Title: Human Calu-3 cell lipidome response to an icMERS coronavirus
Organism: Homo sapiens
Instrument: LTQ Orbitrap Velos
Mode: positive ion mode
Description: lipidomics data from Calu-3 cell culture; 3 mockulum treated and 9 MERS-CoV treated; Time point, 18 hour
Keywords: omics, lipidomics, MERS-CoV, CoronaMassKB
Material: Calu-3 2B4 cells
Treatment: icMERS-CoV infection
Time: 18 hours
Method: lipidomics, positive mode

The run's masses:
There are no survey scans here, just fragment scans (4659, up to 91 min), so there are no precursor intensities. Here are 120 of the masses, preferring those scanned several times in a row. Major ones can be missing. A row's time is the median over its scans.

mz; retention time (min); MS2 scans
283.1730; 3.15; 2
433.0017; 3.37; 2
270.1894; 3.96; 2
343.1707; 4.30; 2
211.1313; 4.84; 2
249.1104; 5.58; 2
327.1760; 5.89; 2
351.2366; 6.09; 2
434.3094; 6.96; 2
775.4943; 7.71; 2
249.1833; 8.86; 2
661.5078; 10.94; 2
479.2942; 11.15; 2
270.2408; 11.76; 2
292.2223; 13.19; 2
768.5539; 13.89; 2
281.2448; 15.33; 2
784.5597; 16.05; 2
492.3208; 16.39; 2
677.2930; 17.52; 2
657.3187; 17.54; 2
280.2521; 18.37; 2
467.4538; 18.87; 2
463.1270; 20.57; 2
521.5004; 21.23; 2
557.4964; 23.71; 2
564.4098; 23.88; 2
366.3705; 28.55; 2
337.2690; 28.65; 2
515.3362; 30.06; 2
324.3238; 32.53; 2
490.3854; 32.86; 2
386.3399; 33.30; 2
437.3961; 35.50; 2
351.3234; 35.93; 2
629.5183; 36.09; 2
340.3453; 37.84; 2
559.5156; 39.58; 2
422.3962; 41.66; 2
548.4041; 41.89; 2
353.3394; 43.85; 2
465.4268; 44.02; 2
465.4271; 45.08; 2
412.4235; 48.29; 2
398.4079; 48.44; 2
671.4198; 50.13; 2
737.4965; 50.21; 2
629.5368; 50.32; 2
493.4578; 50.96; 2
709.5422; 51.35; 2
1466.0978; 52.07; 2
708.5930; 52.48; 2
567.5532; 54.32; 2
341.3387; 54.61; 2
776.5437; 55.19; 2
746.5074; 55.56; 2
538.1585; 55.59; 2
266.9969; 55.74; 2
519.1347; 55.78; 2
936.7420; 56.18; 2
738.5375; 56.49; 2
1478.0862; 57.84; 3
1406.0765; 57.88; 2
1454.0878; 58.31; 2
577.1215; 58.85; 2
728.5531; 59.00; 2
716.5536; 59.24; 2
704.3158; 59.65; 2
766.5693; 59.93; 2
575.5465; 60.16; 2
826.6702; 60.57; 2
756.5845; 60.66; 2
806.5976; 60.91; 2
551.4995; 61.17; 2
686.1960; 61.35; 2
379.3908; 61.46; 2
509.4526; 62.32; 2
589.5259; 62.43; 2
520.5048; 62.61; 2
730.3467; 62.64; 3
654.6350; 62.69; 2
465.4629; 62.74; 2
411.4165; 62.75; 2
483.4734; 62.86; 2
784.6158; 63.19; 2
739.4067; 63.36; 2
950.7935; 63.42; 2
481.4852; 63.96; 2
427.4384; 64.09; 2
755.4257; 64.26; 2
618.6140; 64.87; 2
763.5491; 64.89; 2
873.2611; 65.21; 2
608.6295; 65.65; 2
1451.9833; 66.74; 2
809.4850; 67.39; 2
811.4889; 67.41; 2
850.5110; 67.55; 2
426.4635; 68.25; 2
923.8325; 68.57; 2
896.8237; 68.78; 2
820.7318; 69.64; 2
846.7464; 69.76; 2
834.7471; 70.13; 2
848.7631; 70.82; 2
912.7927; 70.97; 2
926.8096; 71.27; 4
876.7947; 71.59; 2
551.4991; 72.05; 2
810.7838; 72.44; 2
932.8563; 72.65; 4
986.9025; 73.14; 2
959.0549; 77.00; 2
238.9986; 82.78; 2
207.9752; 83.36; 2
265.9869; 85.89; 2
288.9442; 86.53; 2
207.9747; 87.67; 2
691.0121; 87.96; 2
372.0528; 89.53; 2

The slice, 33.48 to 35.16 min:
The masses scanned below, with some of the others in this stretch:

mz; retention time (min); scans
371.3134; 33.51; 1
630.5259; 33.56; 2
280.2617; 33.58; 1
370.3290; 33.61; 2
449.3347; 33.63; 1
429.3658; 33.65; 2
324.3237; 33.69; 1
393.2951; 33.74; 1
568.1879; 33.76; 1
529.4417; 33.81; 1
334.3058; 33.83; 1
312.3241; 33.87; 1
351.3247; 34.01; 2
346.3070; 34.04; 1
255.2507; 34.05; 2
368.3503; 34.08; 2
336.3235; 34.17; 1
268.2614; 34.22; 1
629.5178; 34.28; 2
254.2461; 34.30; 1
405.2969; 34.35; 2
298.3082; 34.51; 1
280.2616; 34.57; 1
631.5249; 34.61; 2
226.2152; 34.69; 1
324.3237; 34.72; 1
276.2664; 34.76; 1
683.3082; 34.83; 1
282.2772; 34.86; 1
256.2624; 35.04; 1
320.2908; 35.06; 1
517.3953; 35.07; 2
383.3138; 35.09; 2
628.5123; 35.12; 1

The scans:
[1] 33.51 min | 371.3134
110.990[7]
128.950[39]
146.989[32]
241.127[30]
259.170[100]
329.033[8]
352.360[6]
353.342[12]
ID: The ion is C22H43O4+. This scan alone may not settle the call. Much of the strong signal is not assigned to this ion.

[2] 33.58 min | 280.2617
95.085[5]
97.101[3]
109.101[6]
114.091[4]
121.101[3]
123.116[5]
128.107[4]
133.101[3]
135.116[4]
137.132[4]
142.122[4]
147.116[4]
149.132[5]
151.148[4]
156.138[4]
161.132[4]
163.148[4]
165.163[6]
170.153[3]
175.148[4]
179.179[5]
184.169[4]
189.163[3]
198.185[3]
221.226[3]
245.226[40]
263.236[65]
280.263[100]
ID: The ion is C18H34NO+. Confidence 1.00.
Peak formulas, by exact mass:
  95.085 = C7H11+
  97.101 = C7H13+
  109.101 = C8H13+
  114.091 = C6H12NO+
  121.101 = C9H13+
  123.116 = C9H15+
  128.107 = C7H14NO+
  133.101 = C10H13+
  135.116 = C10H15+
  137.132 = C10H17+
  142.122 = C8H16NO+
  147.116 = C11H15+
  149.132 = C11H17+
  151.148 = C11H19+
  156.138 = C9H18NO+
  163.148 = C12H19+
  165.163 = C12H21+
  170.153 = C10H20NO+
  179.179 = C13H23+
  184.169 = C11H22NO+ loss of C7H12
  198.185 = C12H24NO+ loss of C6H10
  221.226 = C16H29+ loss of C2H5NO
  245.226 = C18H29+ loss of H2O + NH3
  263.236 = C18H31O+ loss of NH3
  280.263 = precursor

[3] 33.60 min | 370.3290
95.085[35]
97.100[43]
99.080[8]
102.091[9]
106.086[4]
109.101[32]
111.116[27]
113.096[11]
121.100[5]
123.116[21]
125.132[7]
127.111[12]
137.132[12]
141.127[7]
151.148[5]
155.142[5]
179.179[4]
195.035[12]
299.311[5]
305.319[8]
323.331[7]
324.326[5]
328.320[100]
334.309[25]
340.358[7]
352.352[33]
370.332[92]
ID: Likely formula C22H43NO3 ([M+H]+, ion C22H44NO3+). Confidence 0.93.
Peak formulas, by exact mass:
  95.085 = C7H11+
  97.100 = C7H13+
  99.080 = C6H11O+
  102.091 = C5H12NO+
  106.086 = C4H12NO2+
  109.101 = C8H13+
  111.116 = C8H15+
  113.096 = C7H13O+
  121.100 = C9H13+
  123.116 = C9H15+
  125.132 = C9H17+
  127.111 = C8H15O+
  137.132 = C10H17+
  141.127 = C9H17O+
  151.148 = C11H19+
  155.142 = C10H19O+
  179.179 = C13H23+
  324.326 = C21H42NO+ loss of CH2O2
  328.320 = C20H42NO2+ loss of C2H2O
  334.309 = C22H40NO+ loss of 2 H2O
  370.332 = precursor

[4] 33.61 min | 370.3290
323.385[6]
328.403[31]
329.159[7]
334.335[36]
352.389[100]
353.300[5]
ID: Ion formula probably C22H44NO3+. Much of the strong signal is not assigned to this ion.

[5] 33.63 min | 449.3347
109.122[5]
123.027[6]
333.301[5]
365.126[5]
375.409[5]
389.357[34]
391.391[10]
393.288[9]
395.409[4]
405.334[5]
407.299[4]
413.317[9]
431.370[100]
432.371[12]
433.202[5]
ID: Ion formula probably C26H45N2O4+. This scan alone may not settle the call. Much of the strong signal is not assigned to this ion.

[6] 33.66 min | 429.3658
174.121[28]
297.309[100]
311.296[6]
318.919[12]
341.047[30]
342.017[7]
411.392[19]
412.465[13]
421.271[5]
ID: Reads as siloxane background ion. This scan alone may not settle the call. Confidence 0.93.

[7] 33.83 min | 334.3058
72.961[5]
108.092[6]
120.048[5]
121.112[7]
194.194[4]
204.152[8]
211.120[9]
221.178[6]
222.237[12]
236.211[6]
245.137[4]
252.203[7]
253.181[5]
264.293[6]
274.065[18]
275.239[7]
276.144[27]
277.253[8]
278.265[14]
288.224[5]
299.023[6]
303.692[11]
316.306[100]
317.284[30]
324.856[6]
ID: Ion formula probably C20H41NNaO+. This ion alone may not settle the call. Much of the strong signal is not assigned to this ion.

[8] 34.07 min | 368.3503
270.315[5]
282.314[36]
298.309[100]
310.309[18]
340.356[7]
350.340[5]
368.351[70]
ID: The ion is C23H46NO2+. Confidence 0.99.
Peak formulas, by exact mass:
  270.315 = C18H40N+ loss of C5H6O2
  282.314 = C19H40N+ loss of C4H6O2
  298.309 = C19H40NO+ loss of C4H6O
  310.309 = C20H40NO+ loss of C3H6O
  340.356 = C22H46NO+ loss of CO
  350.340 = C23H44NO+ loss of H2O
  368.351 = precursor

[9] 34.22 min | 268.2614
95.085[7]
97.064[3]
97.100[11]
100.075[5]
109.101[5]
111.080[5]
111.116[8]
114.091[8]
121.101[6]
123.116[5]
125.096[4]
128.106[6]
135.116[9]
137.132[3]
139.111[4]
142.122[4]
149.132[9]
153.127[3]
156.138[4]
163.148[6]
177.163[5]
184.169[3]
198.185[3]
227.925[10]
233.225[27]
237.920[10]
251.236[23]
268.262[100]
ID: A weak lead: FA 17:1 amide, C17H33NO, [M+H]+. Confidence 0.61.
Peak formulas, by exact mass:
  95.085 = C7H11+
  97.064 = C6H9O+
  97.100 = C7H13+
  100.075 = C5H10NO+
  109.101 = C8H13+
  111.080 = C7H11O+
  111.116 = C8H15+
  114.091 = C6H12NO+
  121.101 = C9H13+
  123.116 = C9H15+
  125.096 = C8H13O+
  128.106 = C7H14NO+
  135.116 = C10H15+
  137.132 = C10H17+
  139.111 = C9H15O+
  142.122 = C8H16NO+
  153.127 = C10H17O+
  156.138 = C9H18NO+
  184.169 = C11H22NO+ loss of C6H12
  198.185 = C12H24NO+ loss of C5H10
  233.225 = C17H29+ loss of H2O + NH3
  251.236 = C17H31O+ loss of NH3
  268.262 = precursor

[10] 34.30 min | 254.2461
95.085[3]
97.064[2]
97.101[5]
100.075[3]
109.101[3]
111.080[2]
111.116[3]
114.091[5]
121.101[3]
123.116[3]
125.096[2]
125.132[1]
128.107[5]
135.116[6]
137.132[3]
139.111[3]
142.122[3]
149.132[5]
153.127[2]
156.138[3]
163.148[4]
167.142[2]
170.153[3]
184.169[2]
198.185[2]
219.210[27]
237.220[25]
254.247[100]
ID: Likely formula C16H31NO ([M+H]+, ion C16H32NO+). Confidence 0.91. Likely class: Fatty Acyls.
Peak formulas, by exact mass:
  95.085 = C7H11+
  97.064 = C6H9O+
  97.101 = C7H13+
  100.075 = C5H10NO+
  109.101 = C8H13+
  111.080 = C7H11O+
  111.116 = C8H15+
  114.091 = C6H12NO+
  121.101 = C9H13+
  123.116 = C9H15+
  125.096 = C8H13O+
  125.132 = C9H17+
  128.107 = C7H14NO+
  135.116 = C10H15+
  137.132 = C10H17+
  139.111 = C9H15O+
  142.122 = C8H16NO+
  153.127 = C10H17O+
  156.138 = C9H18NO+ loss of C7H14
  167.142 = C11H19O+ loss of C5H13N
  170.153 = C10H20NO+ loss of C6H12
  184.169 = C11H22NO+ loss of C5H10
  198.185 = C12H24NO+ loss of C4H8
  219.210 = C16H27+ loss of H2O + NH3
  237.220 = C16H29O+ loss of NH3
  254.247 = precursor

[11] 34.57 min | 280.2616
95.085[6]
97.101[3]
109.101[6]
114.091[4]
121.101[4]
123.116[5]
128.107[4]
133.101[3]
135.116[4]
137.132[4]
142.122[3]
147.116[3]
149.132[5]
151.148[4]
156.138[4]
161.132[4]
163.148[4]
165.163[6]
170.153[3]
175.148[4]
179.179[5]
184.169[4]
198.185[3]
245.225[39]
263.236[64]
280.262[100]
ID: The ion is C18H34NO+. Confidence 1.00. Likely class: Fatty Acyls.
Peak formulas, by exact mass:
  95.085 = C7H11+
  97.101 = C7H13+
  109.101 = C8H13+
  114.091 = C6H12NO+
  121.101 = C9H13+
  123.116 = C9H15+
  128.107 = C7H14NO+
  133.101 = C10H13+
  135.116 = C10H15+
  137.132 = C10H17+
  142.122 = C8H16NO+
  147.116 = C11H15+
  149.132 = C11H17+
  151.148 = C11H19+
  156.138 = C9H18NO+
  163.148 = C12H19+
  165.163 = C12H21+
  170.153 = C10H20NO+
  179.179 = C13H23+
  184.169 = C11H22NO+ loss of C7H12
  198.185 = C12H24NO+ loss of C6H10
  245.225 = C18H29+ loss of H2O + NH3
  263.236 = C18H31O+ loss of NH3
  280.262 = precursor

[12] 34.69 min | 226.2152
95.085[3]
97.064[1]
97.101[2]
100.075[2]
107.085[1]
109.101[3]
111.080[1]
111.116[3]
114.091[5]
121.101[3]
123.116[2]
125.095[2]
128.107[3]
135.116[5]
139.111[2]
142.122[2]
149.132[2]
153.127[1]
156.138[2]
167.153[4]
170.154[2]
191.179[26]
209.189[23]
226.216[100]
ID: The ion is C14H28NO+. Confidence 0.92.
Peak formulas, by exact mass:
  95.085 = C7H11+
  97.064 = C6H9O+
  97.101 = C7H13+
  100.075 = C5H10NO+
  107.085 = C8H11+
  109.101 = C8H13+
  111.080 = C7H11O+
  111.116 = C8H15+
  114.091 = C6H12NO+
  121.101 = C9H13+
  123.116 = C9H15+
  125.095 = C8H13O+
  128.107 = C7H14NO+ loss of C7H14
  139.111 = C9H15O+ loss of C5H13N
  142.122 = C8H16NO+ loss of C6H12
  149.132 = C11H17+
  153.127 = C10H17O+ loss of C4H11N
  156.138 = C9H18NO+ loss of C5H10
  170.154 = C10H20NO+ loss of C4H8
  191.179 = C14H23+ loss of H2O + NH3
  209.189 = C14H25O+ loss of NH3
  226.216 = precursor

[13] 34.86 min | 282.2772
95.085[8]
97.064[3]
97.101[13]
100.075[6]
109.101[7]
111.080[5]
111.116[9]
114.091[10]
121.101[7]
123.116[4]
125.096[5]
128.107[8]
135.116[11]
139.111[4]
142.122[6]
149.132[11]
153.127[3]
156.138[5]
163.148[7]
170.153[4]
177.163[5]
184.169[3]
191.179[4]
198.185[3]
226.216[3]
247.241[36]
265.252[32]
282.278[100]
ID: FA 18:1 amide, C18H35NO, [M+H]+ (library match).
Peak formulas, by exact mass:
  95.085 = C7H11+
  97.064 = C6H9O+
  97.101 = C7H13+
  100.075 = C5H10NO+
  109.101 = C8H13+
  111.080 = C7H11O+
  111.116 = C8H15+
  114.091 = C6H12NO+
  121.101 = C9H13+
  123.116 = C9H15+
  125.096 = C8H13O+
  128.107 = C7H14NO+
  135.116 = C10H15+
  139.111 = C9H15O+
  142.122 = C8H16NO+
  149.132 = C11H17+
  153.127 = C10H17O+
  156.138 = C9H18NO+
  170.153 = C10H20NO+
  184.169 = C11H22NO+ loss of C7H14
  198.185 = C12H24NO+ loss of C6H12
  226.216 = C14H28NO+ loss of C4H8
  247.241 = C18H31+ loss of H2O + NH3
  265.252 = C18H33O+ loss of NH3
  282.278 = precursor

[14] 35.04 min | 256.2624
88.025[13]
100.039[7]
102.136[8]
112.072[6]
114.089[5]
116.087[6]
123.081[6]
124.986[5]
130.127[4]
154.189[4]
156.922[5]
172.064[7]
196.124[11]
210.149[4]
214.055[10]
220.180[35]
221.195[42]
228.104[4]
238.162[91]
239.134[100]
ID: Ion formula probably C16H34NO+. This scan alone may not settle the call. Much of the strong signal is not assigned to this ion.

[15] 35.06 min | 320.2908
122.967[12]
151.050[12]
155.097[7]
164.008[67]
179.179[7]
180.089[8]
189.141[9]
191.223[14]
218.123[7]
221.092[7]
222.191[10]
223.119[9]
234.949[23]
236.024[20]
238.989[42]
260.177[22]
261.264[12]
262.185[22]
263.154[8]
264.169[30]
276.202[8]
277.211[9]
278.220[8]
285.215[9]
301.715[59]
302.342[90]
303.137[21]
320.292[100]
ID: Ion formula probably C19H39NNaO+. This ion alone may not settle the call. Much of the strong signal is not assigned to this ion.

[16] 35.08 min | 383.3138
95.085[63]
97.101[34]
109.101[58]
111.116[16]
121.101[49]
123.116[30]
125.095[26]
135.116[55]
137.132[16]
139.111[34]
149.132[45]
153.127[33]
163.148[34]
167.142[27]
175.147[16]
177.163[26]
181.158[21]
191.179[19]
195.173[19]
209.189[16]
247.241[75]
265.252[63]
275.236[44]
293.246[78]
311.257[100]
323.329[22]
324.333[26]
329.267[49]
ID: The ion is C23H43O4+. Confidence 0.98.
Peak formulas, by exact mass:
  95.085 = C7H11+
  97.101 = C7H13+
  109.101 = C8H13+
  111.116 = C8H15+
  121.101 = C9H13+
  123.116 = C9H15+
  125.095 = C8H13O+
  135.116 = C10H15+
  137.132 = C10H17+
  139.111 = C9H15O+
  149.132 = C11H17+
  153.127 = C10H17O+
  163.148 = C12H19+
  167.142 = C11H19O+
  175.147 = C13H19+
  177.163 = C13H21+
  181.158 = C12H21O+
  191.179 = C14H23+
  195.173 = C13H23O+
  209.189 = C14H25O+
  247.241 = C18H31+
  265.252 = C18H33O+
  293.246 = C19H33O2+ loss of C4H10O2
  311.257 = C19H35O3+ loss of C4H8O
  329.267 = C19H37O4+ loss of C4H6

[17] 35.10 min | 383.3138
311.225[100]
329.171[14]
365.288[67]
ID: The ion is C23H43O4+. This scan alone may not settle the call. Much of the strong signal is not assigned to this ion.

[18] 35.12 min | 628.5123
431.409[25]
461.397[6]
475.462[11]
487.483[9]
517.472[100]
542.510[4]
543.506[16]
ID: Reads as inorganic or metal-containing ion. This scan alone may not settle the call. Confidence 0.51.

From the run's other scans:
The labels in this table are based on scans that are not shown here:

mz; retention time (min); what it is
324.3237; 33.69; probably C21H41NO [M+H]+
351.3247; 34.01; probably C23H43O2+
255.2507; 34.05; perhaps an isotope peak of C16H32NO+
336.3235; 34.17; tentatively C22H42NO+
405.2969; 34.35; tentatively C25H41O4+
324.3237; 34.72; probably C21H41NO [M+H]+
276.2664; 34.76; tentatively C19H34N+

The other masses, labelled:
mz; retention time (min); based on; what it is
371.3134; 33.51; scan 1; probably C22H43O4+ (the spectrum may be mixed)
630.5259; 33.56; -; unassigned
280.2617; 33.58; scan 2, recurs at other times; C18H34NO+ (perhaps background, or a peak's tail)
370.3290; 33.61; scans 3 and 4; probably C22H43NO3 [M+H]+
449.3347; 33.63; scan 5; tentatively C26H45N2O4+ (the spectrum may be mixed)
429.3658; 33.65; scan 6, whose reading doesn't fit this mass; unassigned
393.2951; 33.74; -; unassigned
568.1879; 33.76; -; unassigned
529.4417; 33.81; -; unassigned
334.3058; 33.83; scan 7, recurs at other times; tentatively C20H41NNaO+ (the spectrum may be mixed) (perhaps background, or a peak's tail)
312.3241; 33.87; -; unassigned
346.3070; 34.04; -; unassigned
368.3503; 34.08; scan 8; C23H46NO2+
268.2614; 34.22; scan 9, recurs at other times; tentatively FA 17:1 amide, C17H33NO [M+H]+, usually a lab contaminant (perhaps background, or a peak's tail)
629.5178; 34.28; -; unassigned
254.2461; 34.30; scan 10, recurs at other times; probably C16H31NO [M+H]+ (perhaps background, or a peak's tail)
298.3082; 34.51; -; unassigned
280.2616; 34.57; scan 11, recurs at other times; C18H34NO+ (perhaps background, or a peak's tail)
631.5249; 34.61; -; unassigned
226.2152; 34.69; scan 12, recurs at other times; C14H28NO+ (perhaps background, or a peak's tail)
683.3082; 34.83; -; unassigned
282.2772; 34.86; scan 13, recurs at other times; putatively FA 18:1 amide, C18H35NO [M+H]+, usually a lab contaminant (perhaps background, or a peak's tail)
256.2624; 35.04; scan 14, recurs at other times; tentatively C16H34NO+ (the spectrum may be mixed) (perhaps background, or a peak's tail)
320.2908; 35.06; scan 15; tentatively C19H39NNaO+ (the spectrum may be mixed)
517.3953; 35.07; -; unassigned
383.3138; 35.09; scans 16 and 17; C23H43O4+
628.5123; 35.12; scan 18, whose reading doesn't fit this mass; unassigned